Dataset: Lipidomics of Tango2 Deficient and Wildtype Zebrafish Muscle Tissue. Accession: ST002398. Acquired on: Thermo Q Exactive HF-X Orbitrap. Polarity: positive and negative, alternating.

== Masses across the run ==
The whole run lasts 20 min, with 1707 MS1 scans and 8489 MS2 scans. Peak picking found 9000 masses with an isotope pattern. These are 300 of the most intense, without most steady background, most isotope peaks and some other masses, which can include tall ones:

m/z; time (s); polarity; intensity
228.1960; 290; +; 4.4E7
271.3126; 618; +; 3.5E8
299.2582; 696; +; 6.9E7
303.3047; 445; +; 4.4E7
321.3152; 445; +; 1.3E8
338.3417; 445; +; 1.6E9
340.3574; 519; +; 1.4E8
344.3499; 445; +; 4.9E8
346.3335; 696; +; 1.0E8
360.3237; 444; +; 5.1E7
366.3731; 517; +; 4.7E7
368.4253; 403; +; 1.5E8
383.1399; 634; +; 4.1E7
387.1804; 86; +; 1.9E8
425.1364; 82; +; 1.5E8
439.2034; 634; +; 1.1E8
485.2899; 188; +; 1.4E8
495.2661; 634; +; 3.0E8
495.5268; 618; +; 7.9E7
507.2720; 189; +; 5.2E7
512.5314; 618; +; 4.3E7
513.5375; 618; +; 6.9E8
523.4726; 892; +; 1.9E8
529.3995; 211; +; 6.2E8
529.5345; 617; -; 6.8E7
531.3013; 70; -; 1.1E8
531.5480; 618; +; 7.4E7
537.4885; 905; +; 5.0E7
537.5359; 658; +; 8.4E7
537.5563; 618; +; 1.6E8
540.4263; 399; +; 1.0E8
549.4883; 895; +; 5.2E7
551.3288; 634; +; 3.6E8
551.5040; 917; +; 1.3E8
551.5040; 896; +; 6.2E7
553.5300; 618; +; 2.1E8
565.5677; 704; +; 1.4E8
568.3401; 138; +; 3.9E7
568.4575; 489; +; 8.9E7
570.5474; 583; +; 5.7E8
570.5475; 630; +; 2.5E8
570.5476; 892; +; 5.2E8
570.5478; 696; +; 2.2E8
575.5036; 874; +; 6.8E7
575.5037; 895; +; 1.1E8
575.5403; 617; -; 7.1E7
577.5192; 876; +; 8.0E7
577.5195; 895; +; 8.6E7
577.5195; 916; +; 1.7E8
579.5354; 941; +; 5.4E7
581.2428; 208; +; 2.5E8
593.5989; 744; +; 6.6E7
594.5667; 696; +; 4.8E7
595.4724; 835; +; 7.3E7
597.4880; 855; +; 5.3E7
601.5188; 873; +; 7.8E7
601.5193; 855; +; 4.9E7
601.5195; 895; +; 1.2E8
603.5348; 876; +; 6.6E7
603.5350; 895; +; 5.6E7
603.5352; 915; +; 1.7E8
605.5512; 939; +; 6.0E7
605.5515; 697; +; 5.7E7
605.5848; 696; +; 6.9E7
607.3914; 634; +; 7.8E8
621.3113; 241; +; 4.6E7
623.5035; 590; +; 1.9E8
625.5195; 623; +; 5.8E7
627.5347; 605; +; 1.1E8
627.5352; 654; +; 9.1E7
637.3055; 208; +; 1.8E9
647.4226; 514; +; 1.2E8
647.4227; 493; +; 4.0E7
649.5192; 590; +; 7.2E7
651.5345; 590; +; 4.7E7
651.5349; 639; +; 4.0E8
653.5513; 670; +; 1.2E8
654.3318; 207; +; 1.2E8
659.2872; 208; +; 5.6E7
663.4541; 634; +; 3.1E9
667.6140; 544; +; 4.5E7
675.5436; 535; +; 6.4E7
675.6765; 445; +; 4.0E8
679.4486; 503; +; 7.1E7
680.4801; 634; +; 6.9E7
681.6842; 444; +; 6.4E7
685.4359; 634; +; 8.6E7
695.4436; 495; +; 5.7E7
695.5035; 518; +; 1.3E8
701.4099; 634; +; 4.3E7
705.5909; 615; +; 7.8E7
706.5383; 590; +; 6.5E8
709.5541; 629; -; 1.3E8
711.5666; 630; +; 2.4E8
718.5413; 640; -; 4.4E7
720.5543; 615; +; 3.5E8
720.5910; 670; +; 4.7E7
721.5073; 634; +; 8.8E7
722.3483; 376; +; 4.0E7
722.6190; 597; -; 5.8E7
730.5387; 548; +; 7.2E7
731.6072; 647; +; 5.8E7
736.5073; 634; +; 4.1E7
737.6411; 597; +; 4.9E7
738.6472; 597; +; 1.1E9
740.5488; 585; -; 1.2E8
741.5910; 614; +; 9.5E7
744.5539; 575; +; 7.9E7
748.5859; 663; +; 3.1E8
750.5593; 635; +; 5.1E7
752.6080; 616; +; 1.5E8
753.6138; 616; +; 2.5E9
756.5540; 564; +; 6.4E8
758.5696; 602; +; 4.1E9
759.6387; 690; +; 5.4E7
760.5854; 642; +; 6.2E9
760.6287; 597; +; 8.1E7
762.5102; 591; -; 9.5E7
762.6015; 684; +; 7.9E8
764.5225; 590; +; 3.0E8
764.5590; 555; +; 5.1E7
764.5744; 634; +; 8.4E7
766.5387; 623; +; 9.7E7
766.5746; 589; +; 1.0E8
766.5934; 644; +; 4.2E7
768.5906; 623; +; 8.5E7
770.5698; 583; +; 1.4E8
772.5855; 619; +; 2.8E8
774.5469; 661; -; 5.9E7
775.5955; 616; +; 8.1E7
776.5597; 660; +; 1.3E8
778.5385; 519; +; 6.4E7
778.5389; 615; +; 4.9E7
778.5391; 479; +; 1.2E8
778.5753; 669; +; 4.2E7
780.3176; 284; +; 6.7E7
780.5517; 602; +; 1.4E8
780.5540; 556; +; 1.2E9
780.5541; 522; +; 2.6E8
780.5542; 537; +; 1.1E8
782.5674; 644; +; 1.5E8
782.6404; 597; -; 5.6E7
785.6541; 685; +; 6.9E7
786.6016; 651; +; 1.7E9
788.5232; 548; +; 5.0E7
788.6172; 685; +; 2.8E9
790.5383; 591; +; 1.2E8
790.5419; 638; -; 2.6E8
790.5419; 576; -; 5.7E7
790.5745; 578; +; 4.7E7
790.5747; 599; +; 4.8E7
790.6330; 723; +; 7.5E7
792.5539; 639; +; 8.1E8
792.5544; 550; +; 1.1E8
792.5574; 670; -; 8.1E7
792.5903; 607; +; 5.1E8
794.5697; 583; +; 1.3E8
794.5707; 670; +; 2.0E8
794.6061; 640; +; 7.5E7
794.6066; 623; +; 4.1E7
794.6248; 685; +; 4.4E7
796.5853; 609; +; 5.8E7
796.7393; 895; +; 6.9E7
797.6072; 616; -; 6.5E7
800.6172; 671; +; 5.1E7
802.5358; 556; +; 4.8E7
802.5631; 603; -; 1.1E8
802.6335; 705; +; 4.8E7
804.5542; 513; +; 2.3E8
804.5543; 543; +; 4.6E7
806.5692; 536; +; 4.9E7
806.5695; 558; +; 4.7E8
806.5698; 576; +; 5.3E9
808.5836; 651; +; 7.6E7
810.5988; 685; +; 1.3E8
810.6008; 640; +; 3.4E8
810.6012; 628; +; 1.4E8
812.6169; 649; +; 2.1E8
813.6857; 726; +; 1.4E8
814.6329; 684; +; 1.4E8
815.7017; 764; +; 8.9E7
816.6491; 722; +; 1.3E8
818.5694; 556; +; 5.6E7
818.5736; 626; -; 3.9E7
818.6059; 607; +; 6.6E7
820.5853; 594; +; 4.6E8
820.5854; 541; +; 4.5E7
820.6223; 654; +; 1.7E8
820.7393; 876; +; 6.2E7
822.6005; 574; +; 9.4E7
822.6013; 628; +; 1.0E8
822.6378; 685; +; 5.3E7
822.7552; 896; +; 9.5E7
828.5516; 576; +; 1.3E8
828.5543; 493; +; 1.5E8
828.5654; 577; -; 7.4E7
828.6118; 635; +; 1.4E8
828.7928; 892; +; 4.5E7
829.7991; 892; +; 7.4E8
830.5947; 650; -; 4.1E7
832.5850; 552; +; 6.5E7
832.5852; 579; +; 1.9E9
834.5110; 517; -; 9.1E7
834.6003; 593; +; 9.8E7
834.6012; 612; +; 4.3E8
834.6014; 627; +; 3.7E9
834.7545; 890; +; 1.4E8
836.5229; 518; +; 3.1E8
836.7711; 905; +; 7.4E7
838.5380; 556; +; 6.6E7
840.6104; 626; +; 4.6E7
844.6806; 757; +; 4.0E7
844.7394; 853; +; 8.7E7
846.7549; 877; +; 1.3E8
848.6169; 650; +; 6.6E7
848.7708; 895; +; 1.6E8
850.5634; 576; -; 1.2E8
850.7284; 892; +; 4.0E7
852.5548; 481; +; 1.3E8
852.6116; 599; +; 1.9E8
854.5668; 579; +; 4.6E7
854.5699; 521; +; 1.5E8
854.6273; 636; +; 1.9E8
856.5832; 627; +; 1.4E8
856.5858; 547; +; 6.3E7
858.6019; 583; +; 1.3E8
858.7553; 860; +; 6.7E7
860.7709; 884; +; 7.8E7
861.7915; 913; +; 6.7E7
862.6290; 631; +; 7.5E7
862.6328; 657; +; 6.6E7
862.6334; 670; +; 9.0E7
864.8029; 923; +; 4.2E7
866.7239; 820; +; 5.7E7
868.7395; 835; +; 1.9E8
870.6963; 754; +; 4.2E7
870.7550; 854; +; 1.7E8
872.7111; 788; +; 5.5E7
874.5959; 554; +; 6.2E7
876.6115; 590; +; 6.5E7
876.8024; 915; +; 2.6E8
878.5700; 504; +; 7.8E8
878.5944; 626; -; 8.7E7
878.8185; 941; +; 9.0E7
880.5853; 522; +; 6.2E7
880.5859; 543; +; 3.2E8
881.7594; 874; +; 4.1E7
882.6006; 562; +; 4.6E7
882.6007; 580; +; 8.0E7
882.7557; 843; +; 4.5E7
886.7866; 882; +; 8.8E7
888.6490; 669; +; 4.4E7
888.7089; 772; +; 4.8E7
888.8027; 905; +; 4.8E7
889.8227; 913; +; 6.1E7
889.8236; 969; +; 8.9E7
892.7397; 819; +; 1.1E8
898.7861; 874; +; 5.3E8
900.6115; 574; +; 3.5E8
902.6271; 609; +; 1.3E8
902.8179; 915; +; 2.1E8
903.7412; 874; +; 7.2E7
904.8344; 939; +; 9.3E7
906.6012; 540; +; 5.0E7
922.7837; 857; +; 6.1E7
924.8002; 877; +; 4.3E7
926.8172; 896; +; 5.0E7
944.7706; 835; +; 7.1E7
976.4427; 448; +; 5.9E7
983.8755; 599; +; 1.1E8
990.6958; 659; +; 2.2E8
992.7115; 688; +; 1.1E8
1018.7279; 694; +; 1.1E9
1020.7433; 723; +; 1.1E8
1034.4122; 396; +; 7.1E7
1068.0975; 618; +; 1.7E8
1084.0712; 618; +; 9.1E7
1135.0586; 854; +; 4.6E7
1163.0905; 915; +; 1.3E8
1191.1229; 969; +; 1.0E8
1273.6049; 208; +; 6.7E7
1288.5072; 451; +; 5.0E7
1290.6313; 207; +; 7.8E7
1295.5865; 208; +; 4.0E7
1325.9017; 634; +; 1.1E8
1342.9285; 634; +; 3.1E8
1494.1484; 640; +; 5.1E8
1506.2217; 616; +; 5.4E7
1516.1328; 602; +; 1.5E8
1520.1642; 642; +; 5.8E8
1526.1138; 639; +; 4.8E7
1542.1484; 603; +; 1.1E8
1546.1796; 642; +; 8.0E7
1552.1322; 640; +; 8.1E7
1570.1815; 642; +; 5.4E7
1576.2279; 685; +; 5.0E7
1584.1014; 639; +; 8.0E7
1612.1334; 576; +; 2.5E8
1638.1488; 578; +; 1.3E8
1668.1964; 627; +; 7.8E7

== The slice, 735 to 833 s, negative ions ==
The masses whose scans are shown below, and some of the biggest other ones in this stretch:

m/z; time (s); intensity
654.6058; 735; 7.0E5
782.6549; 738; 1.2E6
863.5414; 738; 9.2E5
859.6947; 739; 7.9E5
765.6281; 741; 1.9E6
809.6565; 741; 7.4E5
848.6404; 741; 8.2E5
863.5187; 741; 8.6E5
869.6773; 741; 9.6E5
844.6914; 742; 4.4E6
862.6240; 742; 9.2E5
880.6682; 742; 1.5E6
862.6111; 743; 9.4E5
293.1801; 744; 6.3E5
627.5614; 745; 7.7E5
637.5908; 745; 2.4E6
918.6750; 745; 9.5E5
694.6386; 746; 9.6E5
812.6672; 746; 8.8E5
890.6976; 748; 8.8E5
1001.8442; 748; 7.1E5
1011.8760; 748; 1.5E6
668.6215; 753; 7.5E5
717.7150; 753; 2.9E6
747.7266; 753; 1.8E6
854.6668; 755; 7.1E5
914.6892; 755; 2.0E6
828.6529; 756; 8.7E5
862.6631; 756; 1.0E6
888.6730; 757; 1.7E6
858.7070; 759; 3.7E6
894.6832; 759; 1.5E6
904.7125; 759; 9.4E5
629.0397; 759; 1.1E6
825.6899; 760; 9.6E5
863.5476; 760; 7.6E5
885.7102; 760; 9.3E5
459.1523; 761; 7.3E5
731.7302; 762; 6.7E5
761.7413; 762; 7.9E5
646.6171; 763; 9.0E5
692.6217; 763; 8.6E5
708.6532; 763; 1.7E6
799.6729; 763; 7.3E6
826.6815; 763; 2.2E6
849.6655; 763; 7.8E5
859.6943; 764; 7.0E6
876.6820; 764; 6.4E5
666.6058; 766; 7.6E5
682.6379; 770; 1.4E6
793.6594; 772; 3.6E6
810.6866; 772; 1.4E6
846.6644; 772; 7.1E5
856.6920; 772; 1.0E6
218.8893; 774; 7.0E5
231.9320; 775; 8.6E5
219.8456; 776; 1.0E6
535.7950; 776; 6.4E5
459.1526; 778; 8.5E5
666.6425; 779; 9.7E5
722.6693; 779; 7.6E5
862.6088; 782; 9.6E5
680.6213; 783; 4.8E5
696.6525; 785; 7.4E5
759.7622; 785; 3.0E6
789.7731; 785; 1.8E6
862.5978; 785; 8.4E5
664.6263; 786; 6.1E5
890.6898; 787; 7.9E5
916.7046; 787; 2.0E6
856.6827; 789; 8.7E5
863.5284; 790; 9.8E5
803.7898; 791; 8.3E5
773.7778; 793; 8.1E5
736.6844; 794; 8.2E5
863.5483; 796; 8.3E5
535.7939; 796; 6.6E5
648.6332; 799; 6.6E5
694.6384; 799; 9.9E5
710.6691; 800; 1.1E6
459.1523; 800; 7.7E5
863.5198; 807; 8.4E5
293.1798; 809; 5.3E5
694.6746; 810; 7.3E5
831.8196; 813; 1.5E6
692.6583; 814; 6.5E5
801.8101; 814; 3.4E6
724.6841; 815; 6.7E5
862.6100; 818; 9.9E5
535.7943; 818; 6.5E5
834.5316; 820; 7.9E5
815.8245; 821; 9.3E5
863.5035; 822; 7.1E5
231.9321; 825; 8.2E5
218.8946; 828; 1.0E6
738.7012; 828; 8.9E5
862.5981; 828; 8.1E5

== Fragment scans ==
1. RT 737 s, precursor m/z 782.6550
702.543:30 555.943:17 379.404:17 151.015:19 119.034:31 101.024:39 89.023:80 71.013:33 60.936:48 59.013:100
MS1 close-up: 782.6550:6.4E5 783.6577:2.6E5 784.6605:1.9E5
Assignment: Best ion formula, uncertain: C46H88NO8-. This scan alone may not settle the call.

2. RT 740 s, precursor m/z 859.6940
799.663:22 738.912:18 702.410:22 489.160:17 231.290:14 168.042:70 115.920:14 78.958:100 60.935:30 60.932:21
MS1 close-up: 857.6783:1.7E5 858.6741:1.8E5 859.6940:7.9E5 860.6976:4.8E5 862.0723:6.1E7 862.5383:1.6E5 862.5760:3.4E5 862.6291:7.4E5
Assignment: Best ion formula, uncertain: C48H96N2O8P-.

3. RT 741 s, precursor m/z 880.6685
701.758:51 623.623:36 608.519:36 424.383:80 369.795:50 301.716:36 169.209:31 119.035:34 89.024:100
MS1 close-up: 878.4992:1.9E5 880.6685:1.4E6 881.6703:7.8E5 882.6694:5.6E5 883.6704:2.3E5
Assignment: Best ion formula, uncertain: C48H95ClNO10-. This ion alone may not settle the call.

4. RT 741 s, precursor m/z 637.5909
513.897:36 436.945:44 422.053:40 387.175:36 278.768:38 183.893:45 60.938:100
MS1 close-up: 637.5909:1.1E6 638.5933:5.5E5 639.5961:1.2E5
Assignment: Reads as inorganic or metal-containing ion.

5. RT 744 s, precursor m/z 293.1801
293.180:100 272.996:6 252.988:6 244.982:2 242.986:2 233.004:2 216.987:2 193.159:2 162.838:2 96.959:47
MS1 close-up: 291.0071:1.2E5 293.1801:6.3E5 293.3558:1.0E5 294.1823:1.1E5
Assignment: C14H29O4S-; most likely C14H30O4S as [M-H]-. No structure assigned.

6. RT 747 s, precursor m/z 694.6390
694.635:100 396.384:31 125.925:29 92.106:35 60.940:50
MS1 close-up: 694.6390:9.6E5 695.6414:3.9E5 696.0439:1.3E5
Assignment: Ion formula C43H84NO5-; adduct and structure open. This scan alone may not settle the call.

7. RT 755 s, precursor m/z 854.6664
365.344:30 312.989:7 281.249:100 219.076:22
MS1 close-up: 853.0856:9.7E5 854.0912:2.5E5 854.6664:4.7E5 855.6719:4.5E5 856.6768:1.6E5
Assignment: C49H93NO8P-; most likely C49H94NO8P as [M-H]-. No structure assigned.
Annotated peaks:
281.249 C18H33O2-
365.344 C24H45O2-
Chance of each structure for C49H94NO8P [M-H]-:
CCCCCCC=CCCCCCCCCCC(=O)OC(COC(=O)CCCCCCCCCCCCCC=CCCCCCCCC)COP(=O)(O)OCCN(C)C, p=0.06
CCCCCCCCC=CCCCCCCCCCCCCCC(=O)OCC(COP(=O)(O)OCCN(C)C)OC(=O)CCCCCCCC=CCCCCCCCC, p=0.04
none of these, p=0.90

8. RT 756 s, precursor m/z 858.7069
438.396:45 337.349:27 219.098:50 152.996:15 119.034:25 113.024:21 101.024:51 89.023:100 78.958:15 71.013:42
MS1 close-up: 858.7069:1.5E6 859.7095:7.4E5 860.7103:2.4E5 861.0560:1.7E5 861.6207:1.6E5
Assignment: Best ion formula, uncertain: C49H96NO10-. This ion alone may not settle the call.

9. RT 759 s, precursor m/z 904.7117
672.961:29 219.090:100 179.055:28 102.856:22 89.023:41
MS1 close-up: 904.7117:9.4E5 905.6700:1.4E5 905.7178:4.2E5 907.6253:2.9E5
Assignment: Appears at about the same time as scan 8, and the two masses fit one molecule, C49H97NO10, as [M-H]- there and [M+HCOO]- here. So this ion is probably C50H98NO12-.

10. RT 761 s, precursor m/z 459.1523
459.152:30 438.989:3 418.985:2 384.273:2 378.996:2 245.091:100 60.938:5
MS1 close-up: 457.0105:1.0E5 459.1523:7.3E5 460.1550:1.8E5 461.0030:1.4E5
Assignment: Tentative formulas, best first: C21H23N4O8- 0.19.

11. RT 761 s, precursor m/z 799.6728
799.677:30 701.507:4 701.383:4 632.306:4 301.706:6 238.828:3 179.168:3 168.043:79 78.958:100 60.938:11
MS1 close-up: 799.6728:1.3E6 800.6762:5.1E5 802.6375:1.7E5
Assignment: Best ion formula, uncertain: C46H92N2O6P-. This ion alone may not settle the call.

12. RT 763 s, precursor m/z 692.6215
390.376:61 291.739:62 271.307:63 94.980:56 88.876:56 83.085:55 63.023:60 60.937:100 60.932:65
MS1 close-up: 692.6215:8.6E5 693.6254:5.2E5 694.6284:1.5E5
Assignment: Best ion formula, uncertain: C43H82NO5-. Some main peaks are unassigned, so the spectrum may be mixed.

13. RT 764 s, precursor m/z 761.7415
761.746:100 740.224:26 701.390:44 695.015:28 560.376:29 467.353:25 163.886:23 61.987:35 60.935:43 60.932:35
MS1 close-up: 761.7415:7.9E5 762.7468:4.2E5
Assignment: Best ion formula, uncertain: C50H97O4-. This scan alone may not settle the call. Some main peaks are unassigned, so the spectrum may be mixed.

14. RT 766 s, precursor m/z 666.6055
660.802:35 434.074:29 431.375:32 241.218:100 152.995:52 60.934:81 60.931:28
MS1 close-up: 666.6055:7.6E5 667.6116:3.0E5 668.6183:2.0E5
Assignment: Best ion formula, uncertain: C41H80NO5-. Some main peaks are unassigned, so the spectrum may be mixed.

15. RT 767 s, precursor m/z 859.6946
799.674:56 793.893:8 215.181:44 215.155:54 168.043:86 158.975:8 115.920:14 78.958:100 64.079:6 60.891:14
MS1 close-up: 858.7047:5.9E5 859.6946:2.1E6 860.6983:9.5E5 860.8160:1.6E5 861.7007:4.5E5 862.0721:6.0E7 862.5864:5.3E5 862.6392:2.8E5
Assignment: Level 3: SM 42:1;O2 | C47H95N2O6P | [M+HCOO]-. Sum composition; the individual chains are not resolved.
Annotated peaks:
168.043 C8H8O4-•
215.181 C16H23-
799.674 C46H92N2O6P- loss of C2H4O2

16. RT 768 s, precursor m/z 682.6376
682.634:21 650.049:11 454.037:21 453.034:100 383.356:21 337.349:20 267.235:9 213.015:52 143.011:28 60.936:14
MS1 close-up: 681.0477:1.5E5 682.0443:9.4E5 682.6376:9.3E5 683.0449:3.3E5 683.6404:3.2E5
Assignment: Ion formula C42H84NO5-; adduct and structure open. This scan alone may not settle the call. Some main peaks are unassigned, so the spectrum may be mixed. The spectrum may be mixed.

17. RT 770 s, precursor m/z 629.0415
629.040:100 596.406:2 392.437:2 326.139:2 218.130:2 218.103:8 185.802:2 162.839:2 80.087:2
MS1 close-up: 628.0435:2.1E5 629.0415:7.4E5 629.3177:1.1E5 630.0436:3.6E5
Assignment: No confident match or formula.

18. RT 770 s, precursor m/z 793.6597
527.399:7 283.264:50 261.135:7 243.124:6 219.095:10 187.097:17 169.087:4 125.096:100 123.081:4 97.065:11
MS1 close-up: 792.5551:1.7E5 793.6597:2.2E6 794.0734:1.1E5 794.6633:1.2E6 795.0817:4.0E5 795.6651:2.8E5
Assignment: Ion formula C48H89O8-; adduct and structure open.

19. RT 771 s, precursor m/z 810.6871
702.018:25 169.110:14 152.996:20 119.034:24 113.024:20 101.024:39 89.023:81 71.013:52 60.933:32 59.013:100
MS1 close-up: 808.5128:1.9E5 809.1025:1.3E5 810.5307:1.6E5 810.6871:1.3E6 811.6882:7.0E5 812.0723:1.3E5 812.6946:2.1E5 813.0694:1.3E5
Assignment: Best ion formula, uncertain: C48H92NO8-.

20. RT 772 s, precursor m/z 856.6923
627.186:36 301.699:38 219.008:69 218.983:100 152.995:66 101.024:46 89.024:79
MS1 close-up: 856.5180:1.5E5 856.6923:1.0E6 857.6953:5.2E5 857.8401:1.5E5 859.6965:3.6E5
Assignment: Appears at about the same time as scan 19, and together they fit one molecule, C48H93NO8, as [M-H]- there and [M+HCOO]- here. So this ion is probably C49H94NO10-.

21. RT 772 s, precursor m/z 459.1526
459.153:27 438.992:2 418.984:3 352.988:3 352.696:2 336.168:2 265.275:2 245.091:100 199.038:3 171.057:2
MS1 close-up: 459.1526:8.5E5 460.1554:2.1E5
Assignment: Tentative formulas, best first: C21H23N4O8- 0.26.

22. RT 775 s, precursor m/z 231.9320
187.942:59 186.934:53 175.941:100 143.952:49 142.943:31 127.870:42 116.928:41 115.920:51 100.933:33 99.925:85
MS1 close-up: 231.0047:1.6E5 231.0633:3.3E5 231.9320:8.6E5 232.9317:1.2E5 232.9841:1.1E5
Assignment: Reads as inorganic or metal-containing ion.

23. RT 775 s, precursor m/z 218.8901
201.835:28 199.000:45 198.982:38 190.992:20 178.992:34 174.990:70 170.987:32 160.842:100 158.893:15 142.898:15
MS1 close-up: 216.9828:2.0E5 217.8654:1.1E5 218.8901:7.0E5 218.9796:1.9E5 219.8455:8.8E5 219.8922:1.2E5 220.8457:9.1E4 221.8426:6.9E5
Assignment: Reads as inorganic or metal-containing ion.

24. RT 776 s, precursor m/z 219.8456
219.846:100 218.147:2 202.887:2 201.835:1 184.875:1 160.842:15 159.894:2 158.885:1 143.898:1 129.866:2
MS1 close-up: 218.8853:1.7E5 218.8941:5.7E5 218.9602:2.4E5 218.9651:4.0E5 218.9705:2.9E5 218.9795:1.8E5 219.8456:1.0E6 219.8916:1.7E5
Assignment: Reads as inorganic or metal-containing ion.

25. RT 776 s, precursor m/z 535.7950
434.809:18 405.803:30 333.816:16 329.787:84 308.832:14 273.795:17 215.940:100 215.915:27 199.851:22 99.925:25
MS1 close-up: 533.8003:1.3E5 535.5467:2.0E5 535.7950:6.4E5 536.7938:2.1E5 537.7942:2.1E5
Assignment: Reads as inorganic or metal-containing ion.

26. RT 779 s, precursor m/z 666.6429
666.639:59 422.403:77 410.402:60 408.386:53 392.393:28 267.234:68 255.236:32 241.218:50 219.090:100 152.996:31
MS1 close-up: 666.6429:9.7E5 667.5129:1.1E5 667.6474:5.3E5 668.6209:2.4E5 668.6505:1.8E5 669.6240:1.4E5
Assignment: Tentative formulas, best first: C42H84NO4- 0.80. If C42H84NO4-: fragments: 422.403 C27H52NO2-, 410.402 C26H52NO2-, 408.386 C26H50NO2-, 392.393 C26H50NO-, 267.234 C17H31O2-, 241.218 C15H29O2-.

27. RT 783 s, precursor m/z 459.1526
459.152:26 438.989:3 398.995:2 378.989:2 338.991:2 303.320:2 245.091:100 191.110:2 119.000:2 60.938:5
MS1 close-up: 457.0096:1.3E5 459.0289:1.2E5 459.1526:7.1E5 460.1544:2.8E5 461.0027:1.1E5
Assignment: Tentative formulas, best first: C21H23N4O8- 0.17.

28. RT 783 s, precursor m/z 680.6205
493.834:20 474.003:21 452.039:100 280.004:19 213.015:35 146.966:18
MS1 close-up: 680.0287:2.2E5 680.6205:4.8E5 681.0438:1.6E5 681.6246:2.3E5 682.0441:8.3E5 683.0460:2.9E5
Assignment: Best ion formula, uncertain: C42H82NO5-. Some main peaks are unassigned, so the spectrum may be mixed.

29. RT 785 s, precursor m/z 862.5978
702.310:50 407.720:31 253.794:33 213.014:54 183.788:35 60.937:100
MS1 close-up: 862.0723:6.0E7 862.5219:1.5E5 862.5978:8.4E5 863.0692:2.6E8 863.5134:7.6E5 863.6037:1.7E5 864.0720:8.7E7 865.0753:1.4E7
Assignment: Best ion formula, uncertain: C49H85NO9P-. The spectrum may be mixed.

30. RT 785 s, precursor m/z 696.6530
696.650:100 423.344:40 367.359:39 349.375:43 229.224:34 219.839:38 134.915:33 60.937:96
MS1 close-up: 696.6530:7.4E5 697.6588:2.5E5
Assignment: Best ion formula, uncertain: C43H86NO5-. Some main peaks are unassigned, so the spectrum may be mixed.

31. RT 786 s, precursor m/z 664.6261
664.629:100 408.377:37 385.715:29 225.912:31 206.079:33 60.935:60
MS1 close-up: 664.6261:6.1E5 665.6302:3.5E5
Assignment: Best ion formula, uncertain: C42H82NO4-. This scan alone may not settle the call. Some main peaks are unassigned, so the spectrum may be mixed.

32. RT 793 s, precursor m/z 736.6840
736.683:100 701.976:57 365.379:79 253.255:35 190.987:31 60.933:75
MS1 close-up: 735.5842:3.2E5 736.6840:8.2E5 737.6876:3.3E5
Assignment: Best ion formula, uncertain: C46H90NO5-.

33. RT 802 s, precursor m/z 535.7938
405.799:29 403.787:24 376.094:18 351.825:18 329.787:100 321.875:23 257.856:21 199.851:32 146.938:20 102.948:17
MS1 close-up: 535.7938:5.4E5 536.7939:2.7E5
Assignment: Reads as inorganic or metal-containing ion.

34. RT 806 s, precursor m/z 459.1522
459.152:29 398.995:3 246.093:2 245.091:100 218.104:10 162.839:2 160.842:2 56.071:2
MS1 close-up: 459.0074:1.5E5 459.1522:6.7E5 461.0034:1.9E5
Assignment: Tentative formulas, best first: C21H23N4O8- 0.26.

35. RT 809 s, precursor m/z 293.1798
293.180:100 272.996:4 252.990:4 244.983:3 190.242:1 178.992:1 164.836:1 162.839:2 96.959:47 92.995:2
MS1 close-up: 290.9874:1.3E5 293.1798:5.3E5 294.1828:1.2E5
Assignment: C14H29O4S-; most likely C14H30O4S as [M-H]-. No structure assigned.

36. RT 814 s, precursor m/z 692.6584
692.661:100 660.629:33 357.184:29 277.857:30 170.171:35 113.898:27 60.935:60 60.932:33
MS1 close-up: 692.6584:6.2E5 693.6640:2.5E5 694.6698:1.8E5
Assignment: Reads as inorganic or metal-containing ion.

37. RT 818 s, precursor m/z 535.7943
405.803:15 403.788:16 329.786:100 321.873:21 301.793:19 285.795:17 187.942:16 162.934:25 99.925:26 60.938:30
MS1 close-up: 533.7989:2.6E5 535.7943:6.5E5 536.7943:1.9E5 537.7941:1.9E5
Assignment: Reads as inorganic or metal-containing ion.

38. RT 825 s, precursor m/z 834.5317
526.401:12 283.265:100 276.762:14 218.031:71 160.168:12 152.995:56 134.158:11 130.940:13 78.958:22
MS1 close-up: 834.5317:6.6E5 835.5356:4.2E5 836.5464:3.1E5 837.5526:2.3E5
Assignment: C46H77NO10P-; most likely C46H78NO10P as [M-H]-. No structure assigned. This scan alone may not settle the call.
Annotated peaks:
218.031 C7H8NO7-
283.265 C18H35O2-

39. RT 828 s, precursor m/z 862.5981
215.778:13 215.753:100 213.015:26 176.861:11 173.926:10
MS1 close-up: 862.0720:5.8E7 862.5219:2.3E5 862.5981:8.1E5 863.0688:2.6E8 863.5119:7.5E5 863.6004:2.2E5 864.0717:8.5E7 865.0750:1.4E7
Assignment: Best ion formula, uncertain: C49H85NO9P-. The spectrum may be mixed.

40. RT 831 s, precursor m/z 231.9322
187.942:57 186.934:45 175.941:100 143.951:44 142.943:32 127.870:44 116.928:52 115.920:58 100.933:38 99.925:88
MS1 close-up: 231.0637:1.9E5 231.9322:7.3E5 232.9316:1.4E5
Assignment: Reads as inorganic or metal-containing ion.

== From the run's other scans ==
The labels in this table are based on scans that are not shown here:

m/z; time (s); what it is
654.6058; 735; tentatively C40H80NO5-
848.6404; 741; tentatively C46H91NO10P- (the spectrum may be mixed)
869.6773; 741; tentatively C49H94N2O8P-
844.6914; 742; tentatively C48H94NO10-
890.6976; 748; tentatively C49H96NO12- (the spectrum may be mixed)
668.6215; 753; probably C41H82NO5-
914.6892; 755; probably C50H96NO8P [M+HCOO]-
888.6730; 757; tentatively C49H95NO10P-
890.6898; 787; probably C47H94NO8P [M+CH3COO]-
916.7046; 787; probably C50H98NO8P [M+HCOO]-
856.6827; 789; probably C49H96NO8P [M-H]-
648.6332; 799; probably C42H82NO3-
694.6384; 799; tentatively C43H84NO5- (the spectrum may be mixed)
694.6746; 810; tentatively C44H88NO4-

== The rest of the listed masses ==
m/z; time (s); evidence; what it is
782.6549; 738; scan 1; tentatively C46H88NO8-
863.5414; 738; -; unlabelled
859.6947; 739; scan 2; tentatively C48H96N2O8P-
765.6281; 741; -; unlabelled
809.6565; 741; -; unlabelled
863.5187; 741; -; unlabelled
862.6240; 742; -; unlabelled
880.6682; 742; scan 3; tentatively C48H95ClNO10-
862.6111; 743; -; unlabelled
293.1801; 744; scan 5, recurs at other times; probably C14H30O4S [M-H]- (perhaps background, or a peak's tail)
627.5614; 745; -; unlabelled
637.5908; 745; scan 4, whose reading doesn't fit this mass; unlabelled
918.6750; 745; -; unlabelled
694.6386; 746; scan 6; probably C43H84NO5-
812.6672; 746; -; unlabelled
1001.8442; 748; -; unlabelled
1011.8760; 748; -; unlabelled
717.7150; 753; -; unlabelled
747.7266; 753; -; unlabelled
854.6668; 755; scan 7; probably C49H94NO8P [M-H]-
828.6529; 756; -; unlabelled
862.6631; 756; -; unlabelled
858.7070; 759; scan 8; tentatively C49H96NO10-, which with 904.7125 and 894.6832 fits [M-H]- of C49H97NO10
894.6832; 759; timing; probably [M+Cl]- of the molecule that gives 858.7070 (tentatively C49H97NO10)
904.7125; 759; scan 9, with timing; probably [M+HCOO]- of the molecule that gives 858.7070 (tentatively C49H97NO10)
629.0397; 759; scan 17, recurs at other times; unlabelled (perhaps background, or a peak's tail)
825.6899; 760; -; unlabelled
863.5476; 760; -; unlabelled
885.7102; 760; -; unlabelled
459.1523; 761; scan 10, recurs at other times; unlabelled (perhaps background, or a peak's tail)
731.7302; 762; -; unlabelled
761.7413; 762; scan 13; tentatively C50H97O4- (the spectrum may be mixed)
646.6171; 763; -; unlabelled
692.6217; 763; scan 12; tentatively C43H82NO5- (the spectrum may be mixed)
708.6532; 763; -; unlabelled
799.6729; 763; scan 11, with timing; C46H92N2O6P-, probably an in-source fragment of the molecule that gives 859.6943 (SM 42:1;O2)
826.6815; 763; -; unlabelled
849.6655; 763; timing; probably [M+Cl]- of the molecule that gives 859.6943 (SM 42:1;O2)
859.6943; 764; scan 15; SM 42:1;O2, C47H95N2O6P [M+HCOO]-
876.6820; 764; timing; probably [M+NO3]- of the molecule that gives 859.6943 (SM 42:1;O2)
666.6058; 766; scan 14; tentatively C41H80NO5- (the spectrum may be mixed)
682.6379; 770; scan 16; probably C42H84NO5- (the spectrum may be mixed)
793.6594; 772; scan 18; probably C48H89O8-
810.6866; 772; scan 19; tentatively C48H92NO8-, which with 856.6920 and 846.6644 fits [M-H]- of C48H93NO8
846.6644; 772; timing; probably [M+Cl]- of the molecule that gives 810.6866 (tentatively C48H93NO8)
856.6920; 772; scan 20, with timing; probably [M+HCOO]- of the molecule that gives 810.6866 (tentatively C48H93NO8)
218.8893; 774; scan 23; probably an inorganic or metal-containing ion
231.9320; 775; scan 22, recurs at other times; probably an inorganic or metal-containing ion (perhaps background, or a peak's tail)
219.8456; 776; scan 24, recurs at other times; probably an inorganic or metal-containing ion (perhaps background, or a peak's tail)
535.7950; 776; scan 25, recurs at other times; probably an inorganic or metal-containing ion (perhaps background, or a peak's tail)
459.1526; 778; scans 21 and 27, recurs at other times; unlabelled (perhaps background, or a peak's tail)
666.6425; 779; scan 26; unlabelled
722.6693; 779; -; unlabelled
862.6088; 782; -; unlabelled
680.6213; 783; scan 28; tentatively C42H82NO5- (the spectrum may be mixed)
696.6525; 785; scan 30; tentatively C43H86NO5- (the spectrum may be mixed)
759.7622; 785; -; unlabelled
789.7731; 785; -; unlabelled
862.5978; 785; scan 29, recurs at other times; tentatively C49H85NO9P- (the spectrum may be mixed) (perhaps background, or a peak's tail)
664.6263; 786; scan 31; tentatively C42H82NO4- (the spectrum may be mixed)
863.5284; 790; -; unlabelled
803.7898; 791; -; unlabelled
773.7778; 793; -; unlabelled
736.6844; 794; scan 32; tentatively C46H90NO5-
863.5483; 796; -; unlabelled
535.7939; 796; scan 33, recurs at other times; probably an inorganic or metal-containing ion (perhaps background, or a peak's tail)
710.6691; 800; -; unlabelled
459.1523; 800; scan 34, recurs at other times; unlabelled (perhaps background, or a peak's tail)
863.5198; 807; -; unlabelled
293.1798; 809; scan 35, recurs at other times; probably C14H30O4S [M-H]- (perhaps background, or a peak's tail)
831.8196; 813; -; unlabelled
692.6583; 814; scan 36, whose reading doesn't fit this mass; unlabelled
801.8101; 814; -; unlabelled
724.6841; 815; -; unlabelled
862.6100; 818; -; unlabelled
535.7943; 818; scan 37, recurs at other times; probably an inorganic or metal-containing ion (perhaps background, or a peak's tail)
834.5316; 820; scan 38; probably C46H78NO10P [M-H]-
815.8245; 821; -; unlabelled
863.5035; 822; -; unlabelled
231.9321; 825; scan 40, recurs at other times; probably an inorganic or metal-containing ion (perhaps background, or a peak's tail)
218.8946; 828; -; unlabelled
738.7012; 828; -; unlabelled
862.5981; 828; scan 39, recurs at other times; tentatively C49H85NO9P- (the spectrum may be mixed) (perhaps background, or a peak's tail)

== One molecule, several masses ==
- At 759 s, 3 masses probably come from one molecule, C49H97NO10: 858.7070 [M-H]-, 904.7125 [M+HCOO]- and 894.6832 [M+Cl]-.
- At 764 s, 4 masses probably come from one molecule, SM 42:1;O2 (C47H95N2O6P): 859.6943 [M+HCOO]-, 849.6655 [M+Cl]-, 876.6820 [M+NO3]- and 799.6729 fragment.
- At 772 s, 3 masses probably come from one molecule, C48H93NO8: 810.6866 [M-H]-, 856.6920 [M+HCOO]- and 846.6644 [M+Cl]-.